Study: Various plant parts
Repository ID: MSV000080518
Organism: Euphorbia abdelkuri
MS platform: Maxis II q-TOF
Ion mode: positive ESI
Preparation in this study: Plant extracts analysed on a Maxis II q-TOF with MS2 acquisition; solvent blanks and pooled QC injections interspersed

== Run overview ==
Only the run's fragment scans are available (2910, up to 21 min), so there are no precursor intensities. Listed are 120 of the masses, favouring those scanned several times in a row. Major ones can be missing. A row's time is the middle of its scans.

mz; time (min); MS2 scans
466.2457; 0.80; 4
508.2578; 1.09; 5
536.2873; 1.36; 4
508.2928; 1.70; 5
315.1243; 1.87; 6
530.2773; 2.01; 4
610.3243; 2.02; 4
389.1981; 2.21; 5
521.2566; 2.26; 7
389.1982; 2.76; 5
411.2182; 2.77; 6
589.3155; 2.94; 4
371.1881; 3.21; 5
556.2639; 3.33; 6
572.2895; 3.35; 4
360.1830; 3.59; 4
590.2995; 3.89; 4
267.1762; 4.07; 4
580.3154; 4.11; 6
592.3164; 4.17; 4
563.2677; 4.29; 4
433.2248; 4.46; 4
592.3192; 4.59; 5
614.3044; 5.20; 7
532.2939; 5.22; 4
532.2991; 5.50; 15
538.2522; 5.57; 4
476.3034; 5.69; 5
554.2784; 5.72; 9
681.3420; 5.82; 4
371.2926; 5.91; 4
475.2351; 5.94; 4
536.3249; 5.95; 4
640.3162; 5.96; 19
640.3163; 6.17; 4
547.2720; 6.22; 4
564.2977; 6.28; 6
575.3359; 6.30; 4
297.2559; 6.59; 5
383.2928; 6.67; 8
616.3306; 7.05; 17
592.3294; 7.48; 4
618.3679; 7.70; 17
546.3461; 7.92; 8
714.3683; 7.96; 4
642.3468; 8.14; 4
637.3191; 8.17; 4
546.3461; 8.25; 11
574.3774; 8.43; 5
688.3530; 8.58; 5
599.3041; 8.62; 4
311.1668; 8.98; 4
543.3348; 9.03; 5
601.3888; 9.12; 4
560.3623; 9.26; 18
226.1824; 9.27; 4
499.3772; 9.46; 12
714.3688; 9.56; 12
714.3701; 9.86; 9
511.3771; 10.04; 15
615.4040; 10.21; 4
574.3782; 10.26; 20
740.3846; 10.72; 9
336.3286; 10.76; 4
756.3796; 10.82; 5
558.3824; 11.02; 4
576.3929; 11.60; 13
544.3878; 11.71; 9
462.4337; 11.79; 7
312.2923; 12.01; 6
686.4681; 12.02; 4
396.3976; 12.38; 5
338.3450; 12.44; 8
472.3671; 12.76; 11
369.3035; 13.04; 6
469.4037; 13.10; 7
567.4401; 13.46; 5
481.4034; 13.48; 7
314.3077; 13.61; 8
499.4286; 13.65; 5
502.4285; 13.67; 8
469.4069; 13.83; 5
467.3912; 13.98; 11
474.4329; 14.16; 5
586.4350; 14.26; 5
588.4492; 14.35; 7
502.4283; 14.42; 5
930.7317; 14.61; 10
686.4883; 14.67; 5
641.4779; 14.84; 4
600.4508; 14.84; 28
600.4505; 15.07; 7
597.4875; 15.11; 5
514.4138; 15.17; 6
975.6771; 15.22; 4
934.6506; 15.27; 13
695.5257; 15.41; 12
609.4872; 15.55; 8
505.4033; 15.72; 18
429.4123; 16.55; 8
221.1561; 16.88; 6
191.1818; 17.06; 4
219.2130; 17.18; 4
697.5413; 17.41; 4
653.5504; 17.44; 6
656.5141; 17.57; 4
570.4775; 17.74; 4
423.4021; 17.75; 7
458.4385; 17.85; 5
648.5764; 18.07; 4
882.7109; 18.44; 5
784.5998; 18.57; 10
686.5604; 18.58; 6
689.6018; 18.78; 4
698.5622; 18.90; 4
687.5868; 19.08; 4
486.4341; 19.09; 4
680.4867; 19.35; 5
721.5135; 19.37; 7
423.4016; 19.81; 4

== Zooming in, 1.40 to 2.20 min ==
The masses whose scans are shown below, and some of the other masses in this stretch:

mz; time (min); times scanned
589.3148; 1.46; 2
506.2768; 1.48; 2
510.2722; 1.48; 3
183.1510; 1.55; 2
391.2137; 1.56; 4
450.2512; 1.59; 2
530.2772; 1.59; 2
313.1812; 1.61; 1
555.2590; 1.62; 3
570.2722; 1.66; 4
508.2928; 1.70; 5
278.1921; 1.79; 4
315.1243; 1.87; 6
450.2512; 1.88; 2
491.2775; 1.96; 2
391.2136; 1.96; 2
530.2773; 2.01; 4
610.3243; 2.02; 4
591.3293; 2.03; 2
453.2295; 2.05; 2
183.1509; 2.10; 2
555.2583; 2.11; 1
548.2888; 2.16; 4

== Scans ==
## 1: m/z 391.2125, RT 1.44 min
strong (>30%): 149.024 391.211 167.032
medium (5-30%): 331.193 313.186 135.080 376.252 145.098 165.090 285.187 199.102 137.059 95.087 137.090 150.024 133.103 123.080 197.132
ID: Best ion formula, uncertain: C22H31O6+. (p = 0.63).
Assigned peaks: 391.211 precursor; 331.193 C20H27O4+; 285.187 C19H25O2+; 197.132 C15H17+; 167.032 C8H7O4+; 165.090 C10H13O2+; 149.024 C8H5O3+; 137.059 C8H9O2+; 135.080 C9H11O+; 123.080 C8H11O+; 95.087 C7H11+

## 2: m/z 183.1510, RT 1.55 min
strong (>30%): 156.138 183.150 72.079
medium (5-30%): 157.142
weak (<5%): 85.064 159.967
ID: Ion formula C10H19N2O+; adduct and structure open. (p = 0.91).
Assigned peaks: 183.150 precursor; 156.138 C9H18NO+; 72.079 C4H10N+

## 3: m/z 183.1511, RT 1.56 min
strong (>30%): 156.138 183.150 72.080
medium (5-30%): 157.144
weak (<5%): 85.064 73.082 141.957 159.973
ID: Ion formula C10H19N2O+; adduct and structure open. (p = 0.91).
Assigned peaks: 183.150 precursor; 156.138 C9H18NO+; 85.064 C5H9O+; 72.080 C4H10N+

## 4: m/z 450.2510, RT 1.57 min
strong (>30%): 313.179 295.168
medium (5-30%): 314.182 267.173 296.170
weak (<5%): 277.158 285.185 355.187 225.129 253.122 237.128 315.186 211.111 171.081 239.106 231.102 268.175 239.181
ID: Likely formula C24H32O7 ([M+NH4]+, ion C24H36NO7+). (p = 0.88).
Assigned peaks: 313.179 C20H25O3+; 285.185 C19H25O2+; 267.173 C19H23O+

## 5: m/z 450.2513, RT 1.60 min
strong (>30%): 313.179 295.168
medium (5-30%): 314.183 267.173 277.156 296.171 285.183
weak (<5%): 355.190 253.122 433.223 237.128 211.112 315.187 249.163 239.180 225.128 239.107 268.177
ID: Likely formula C24H32O7 ([M+NH4]+, ion C24H36NO7+). (p = 0.88).
Assigned peaks: 355.190 C22H27O4+; 313.179 C20H25O3+; 285.183 C19H25O2+; 267.173 C19H23O+

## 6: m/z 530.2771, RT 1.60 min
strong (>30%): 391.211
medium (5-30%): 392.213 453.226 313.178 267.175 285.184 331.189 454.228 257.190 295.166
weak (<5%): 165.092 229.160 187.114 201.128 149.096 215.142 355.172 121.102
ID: Likely formula C29H36O8 ([M+NH4]+, ion C29H40NO8+). (p = 0.98). Likely class: Prenol lipids.
Assigned peaks: 453.226 C27H33O6+; 391.211 C22H31O6+; 355.172 C18H27O7+; 331.189 C20H27O4+; 313.178 C20H25O3+; 285.184 C19H25O2+; 267.175 C19H23O+; 257.190 C18H25O+; 229.160 C16H21O+; 215.142 C15H19O+; 201.128 C14H17O+; 165.092 C10H13O2+; 149.096 C10H13O+; 121.102 C9H13+

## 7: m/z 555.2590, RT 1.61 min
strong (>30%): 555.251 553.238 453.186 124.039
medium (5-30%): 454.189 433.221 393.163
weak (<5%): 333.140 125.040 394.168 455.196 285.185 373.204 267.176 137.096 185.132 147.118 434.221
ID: Best ion formula, uncertain: C31H39O9+. This scan alone may not settle the call.

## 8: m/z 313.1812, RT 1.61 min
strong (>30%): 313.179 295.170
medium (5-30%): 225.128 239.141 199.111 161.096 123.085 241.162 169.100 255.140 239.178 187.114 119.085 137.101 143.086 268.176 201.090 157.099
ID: Best ion formula, uncertain: C20H25O3+. (p = 0.89).
Assigned peaks: 313.179 precursor; 255.140 C17H19O2+; 239.178 C18H23+; 239.141 C17H19O+; 225.128 C16H17O+; 201.090 C13H13O2+; 199.111 C14H15O+; 169.100 C13H13+; 161.096 C11H13O+; 143.086 C11H11+; 119.085 C9H11+

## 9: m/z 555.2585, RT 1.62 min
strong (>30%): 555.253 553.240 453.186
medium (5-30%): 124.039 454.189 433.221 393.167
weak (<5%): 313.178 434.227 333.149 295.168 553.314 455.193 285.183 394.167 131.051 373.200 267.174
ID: Ion formula C31H39O9+; adduct and structure open. This scan alone may not settle the call.

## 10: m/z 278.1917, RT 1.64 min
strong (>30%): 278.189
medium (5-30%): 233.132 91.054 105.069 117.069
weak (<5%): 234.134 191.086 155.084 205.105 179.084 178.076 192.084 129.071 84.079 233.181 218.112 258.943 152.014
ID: Best ion formula, uncertain: C20H24N+. This scan alone may not settle the call. (p = 0.83).
Assigned peaks: 278.189 precursor; 233.132 C18H17+; 191.086 C15H11+; 179.084 C14H11+; 155.084 C12H11+; 129.071 C10H9+; 117.069 C9H9+; 105.069 C8H9+; 91.054 C7H7+; 84.079 C5H10N+

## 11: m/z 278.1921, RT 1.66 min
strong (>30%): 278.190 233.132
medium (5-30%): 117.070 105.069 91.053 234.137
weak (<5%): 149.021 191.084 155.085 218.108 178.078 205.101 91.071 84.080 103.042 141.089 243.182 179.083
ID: Best ion formula, uncertain: C20H24N+. This scan alone may not settle the call. (p = 0.84).
Assigned peaks: 278.190 precursor; 233.132 C18H17+; 205.101 C16H13+; 191.084 C15H11+; 155.085 C12H11+; 117.070 C9H9+; 105.069 C8H9+; 91.053 C7H7+

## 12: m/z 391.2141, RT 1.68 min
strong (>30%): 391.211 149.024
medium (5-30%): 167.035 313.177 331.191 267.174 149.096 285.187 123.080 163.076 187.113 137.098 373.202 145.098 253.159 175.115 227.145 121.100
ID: Best ion formula, uncertain: C22H31O6+. (p = 0.61).
Assigned peaks: 391.211 precursor; 373.202 C22H29O5+; 331.191 C20H27O4+; 313.177 C20H25O3+; 285.187 C19H25O2+; 267.174 C19H23O+; 253.159 C18H21O+; 187.113 C13H15O+; 167.035 C8H7O4+; 163.076 C10H11O2+; 149.096 C10H13O+; 149.024 C8H5O3+; 123.080 C8H11O+; 121.100 C9H13+

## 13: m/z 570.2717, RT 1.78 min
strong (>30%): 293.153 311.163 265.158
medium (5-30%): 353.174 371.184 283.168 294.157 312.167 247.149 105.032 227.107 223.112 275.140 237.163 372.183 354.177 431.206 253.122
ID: Likely formula C31H36O9 ([M+NH4]+, ion C31H40NO9+). (p = 0.92).
Assigned peaks: 431.206 C24H31O7+; 372.183 C21H26NO5+; 371.184 C22H27O5+; 353.174 C22H25O4+; 311.163 C20H23O3+; 293.153 C20H21O2+; 283.168 C19H23O2+; 275.140 C20H19O+; 265.158 C19H21O+; 253.122 C17H17O2+; 247.149 C19H19+; 237.163 C18H21+; 227.107 C15H15O2+; 223.112 C16H15O+; 105.032 C7H5O+

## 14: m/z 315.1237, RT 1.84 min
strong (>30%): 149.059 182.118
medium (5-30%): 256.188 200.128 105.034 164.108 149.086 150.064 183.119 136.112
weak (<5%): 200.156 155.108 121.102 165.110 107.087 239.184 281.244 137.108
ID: Likely Diethylene glycol dibenzoate, O=C(OCCOCCOC(=O)c1ccccc1)c1ccccc1 (C18H18O5, [M+H]+). (p = 0.81).
Assigned peaks: 149.059 C9H9O2+; 105.034 C7H5O+ benzoyl
Ranked candidates for C18H18O5 [M+H]+: Diethylene glycol dibenzoate, O=C(OCCOCCOC(=O)c1ccccc1)c1ccccc1 0.81; other 0.19

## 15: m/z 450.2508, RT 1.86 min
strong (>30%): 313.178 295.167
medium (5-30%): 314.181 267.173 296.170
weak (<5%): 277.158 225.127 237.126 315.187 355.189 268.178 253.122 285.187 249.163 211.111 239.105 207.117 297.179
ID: Likely formula C24H32O7 ([M+NH4]+, ion C24H36NO7+). (p = 0.88).
Assigned peaks: 313.178 C20H25O3+; 267.173 C19H23O+; 225.127 C16H17O+

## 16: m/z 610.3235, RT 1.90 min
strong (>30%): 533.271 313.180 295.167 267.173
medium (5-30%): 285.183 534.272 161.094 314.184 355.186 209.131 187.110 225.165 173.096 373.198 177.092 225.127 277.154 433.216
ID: Likely formula C31H44O11 ([M+NH4]+, ion C31H48NO11+). (p = 0.98).
Assigned peaks: 533.271 C29H41O9+; 433.216 C24H33O7+; 373.198 C22H29O5+; 355.186 C22H27O4+; 313.180 C20H25O3+; 285.183 C19H25O2+; 267.173 C19H23O+; 225.165 C17H21+; 225.127 C16H17O+; 209.131 C16H17+; 187.110 C13H15O+; 177.092 C11H13O2+; 173.096 C12H13O+; 161.094 C11H13O+

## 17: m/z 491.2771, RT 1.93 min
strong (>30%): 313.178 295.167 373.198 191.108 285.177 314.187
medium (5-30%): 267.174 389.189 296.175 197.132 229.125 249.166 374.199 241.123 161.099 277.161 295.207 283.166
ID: Best ion formula, uncertain: C26H39N2O7+. Another ion of the same compound would help confirm this. (p = 0.77).
Assigned peaks: 389.189 C24H25N2O3+; 295.207 C21H27O+; 285.177 C14H25N2O4+; 277.161 C13H25O6+; 267.174 C19H23O+; 249.166 C19H21+; 241.123 C16H17O2+; 197.132 C15H17+; 191.108 C12H15O2+

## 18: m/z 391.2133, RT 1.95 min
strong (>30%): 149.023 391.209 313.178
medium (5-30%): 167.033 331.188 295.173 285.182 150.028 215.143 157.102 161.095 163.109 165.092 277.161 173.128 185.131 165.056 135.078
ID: Best ion formula, uncertain: C22H31O6+. (p = 0.69).
Assigned peaks: 391.209 precursor; 331.188 C20H27O4+; 313.178 C20H25O3+; 285.182 C19H25O2+; 215.143 C15H19O+; 185.131 C14H17+; 167.033 C8H7O4+; 165.092 C10H13O2+; 161.095 C11H13O+; 157.102 C12H13+; 149.023 C8H5O3+

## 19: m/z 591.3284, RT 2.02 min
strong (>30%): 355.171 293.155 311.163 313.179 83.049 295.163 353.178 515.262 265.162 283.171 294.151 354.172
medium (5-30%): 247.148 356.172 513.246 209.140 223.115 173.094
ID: Ion formula C31H47N2O9+; adduct and structure open. Another ion of the same compound would help confirm this. (p = 0.93).
Assigned peaks: 515.262 C29H39O8+; 513.246 C29H37O8+; 356.172 C17H26NO7+; 353.178 C15H29O9+; 313.179 C20H25O3+; 293.155 C20H21O2+; 265.162 C12H25O6+; 247.148 C19H19+; 223.115 C9H19O6+; 173.094 C12H13O+; 83.049 C5H7O+

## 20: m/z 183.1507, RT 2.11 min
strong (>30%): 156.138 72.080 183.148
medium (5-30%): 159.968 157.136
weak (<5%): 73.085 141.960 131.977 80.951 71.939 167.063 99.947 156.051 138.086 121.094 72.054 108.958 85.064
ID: Likely formula C10H18N2O ([M+H]+, ion C10H19N2O+). This scan alone may not settle the call. (p = 0.92).
Assigned peaks: 183.148 precursor; 156.138 C9H18NO+; 72.080 C4H10N+
Ranked candidates: N-(1-cyano-2-methylpropyl)-3-methylbutanamide, CC(C)CC(=O)NC(C#N)C(C)C as [M+H]+ 0.07; Valrocemide, CCCC(CCC)C(=O)NCC(N)=O as [M+H-H2O]+ 0.04; N-(1-cyano-2-methylpropyl)-2,2-dimethylpropanamide, CC(C)C(C#N)NC(=O)C(C)(C)C as [M+H]+ 0.03; other 0.86

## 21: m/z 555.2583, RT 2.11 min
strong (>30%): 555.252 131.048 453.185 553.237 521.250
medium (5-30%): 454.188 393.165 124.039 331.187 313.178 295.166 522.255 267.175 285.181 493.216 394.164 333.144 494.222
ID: Likely formula C29H40O9 ([M+Na]+, ion C29H40NaO9+). Another ion of the same compound would help confirm this. (p = 0.91).
Assigned peaks: 555.252 precursor; 393.165 C22H26NaO5+; 333.144 C20H22NaO3+; 267.175 C19H23O+

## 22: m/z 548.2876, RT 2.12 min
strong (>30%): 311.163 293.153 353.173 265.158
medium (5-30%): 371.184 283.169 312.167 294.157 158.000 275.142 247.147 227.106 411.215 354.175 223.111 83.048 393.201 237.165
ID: Likely formula C29H38O9 ([M+NH4]+, ion C29H42NO9+). This scan alone may not settle the call. (p = 0.85).
Assigned peaks: 411.215 C25H31O5+; 371.184 C22H27O5+; 353.173 C22H25O4+; 311.163 C20H23O3+; 293.153 C20H21O2+; 283.169 C19H23O2+; 275.142 C20H19O+; 265.158 C19H21O+; 247.147 C19H19+; 237.165 C18H21+; 227.106 C15H15O2+; 223.111 C16H15O+; 83.048 C5H7O+

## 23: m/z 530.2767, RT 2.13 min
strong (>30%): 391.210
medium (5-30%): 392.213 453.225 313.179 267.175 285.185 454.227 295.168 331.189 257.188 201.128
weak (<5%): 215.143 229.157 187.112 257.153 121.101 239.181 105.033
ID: Likely formula C29H36O8 ([M+NH4]+, ion C29H40NO8+). (p = 0.98).
Assigned peaks: 453.225 C27H33O6+; 391.210 C22H31O6+; 331.189 C20H27O4+; 313.179 C20H25O3+; 285.185 C19H25O2+; 267.175 C19H23O+; 257.188 C18H25O+; 257.153 C17H21O2+; 229.157 C16H21O+; 215.143 C15H19O+; 201.128 C14H17O+; 187.112 C13H15O+; 121.101 C9H13+

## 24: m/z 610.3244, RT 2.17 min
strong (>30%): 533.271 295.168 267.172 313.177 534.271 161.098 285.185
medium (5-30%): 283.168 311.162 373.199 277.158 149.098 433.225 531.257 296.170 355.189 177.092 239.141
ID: Ion formula C31H48NO11+; adduct and structure open. This scan alone may not settle the call. (p = 0.97).
Assigned peaks: 534.271 C28H40NO9+; 533.271 C29H41O9+; 531.257 C29H39O9+; 433.225 C24H33O7+; 373.199 C22H29O5+; 355.189 C22H27O4+; 313.177 C20H25O3+; 311.162 C20H23O3+; 285.185 C19H25O2+; 283.168 C19H23O2+; 277.158 C20H21O+; 267.172 C19H23O+; 239.141 C17H19O+; 177.092 C11H13O2+; 161.098 C11H13O+

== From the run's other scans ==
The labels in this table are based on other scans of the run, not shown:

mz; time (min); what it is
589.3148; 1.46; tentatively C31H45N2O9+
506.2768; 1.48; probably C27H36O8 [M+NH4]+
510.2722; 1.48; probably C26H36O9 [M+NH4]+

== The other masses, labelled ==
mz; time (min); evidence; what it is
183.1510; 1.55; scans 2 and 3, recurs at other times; C10H19N2O+ (perhaps background, or a peak's tail)
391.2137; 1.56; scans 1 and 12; tentatively C22H31O6+
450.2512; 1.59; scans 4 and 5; probably C24H32O7 [M+NH4]+
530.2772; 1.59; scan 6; probably C29H36O8 [M+NH4]+
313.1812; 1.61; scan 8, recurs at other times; tentatively C20H25O3+ (perhaps background, or a peak's tail)
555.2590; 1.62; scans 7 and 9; tentatively C31H39O9+
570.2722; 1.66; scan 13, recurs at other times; probably C31H36O9 [M+NH4]+ (perhaps background, or a peak's tail)
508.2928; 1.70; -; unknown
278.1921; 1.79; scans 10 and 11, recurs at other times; tentatively C20H24N+ (perhaps background, or a peak's tail)
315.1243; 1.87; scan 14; likely Diethylene glycol dibenzoate, C18H18O5 [M+H]+, usually a lab contaminant
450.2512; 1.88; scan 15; probably C24H32O7 [M+NH4]+
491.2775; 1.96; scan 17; tentatively C26H39N2O7+
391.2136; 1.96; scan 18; tentatively C22H31O6+
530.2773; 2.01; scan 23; probably C29H36O8 [M+NH4]+
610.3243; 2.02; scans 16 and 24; probably C31H44O11 [M+NH4]+
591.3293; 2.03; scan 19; probably C31H47N2O9+
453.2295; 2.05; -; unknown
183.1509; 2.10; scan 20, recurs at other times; probably C10H18N2O [M+H]+ (perhaps background, or a peak's tail)
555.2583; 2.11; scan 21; probably C29H40O9 [M+Na]+
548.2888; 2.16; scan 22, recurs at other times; probably C29H38O9 [M+NH4]+ (perhaps background, or a peak's tail)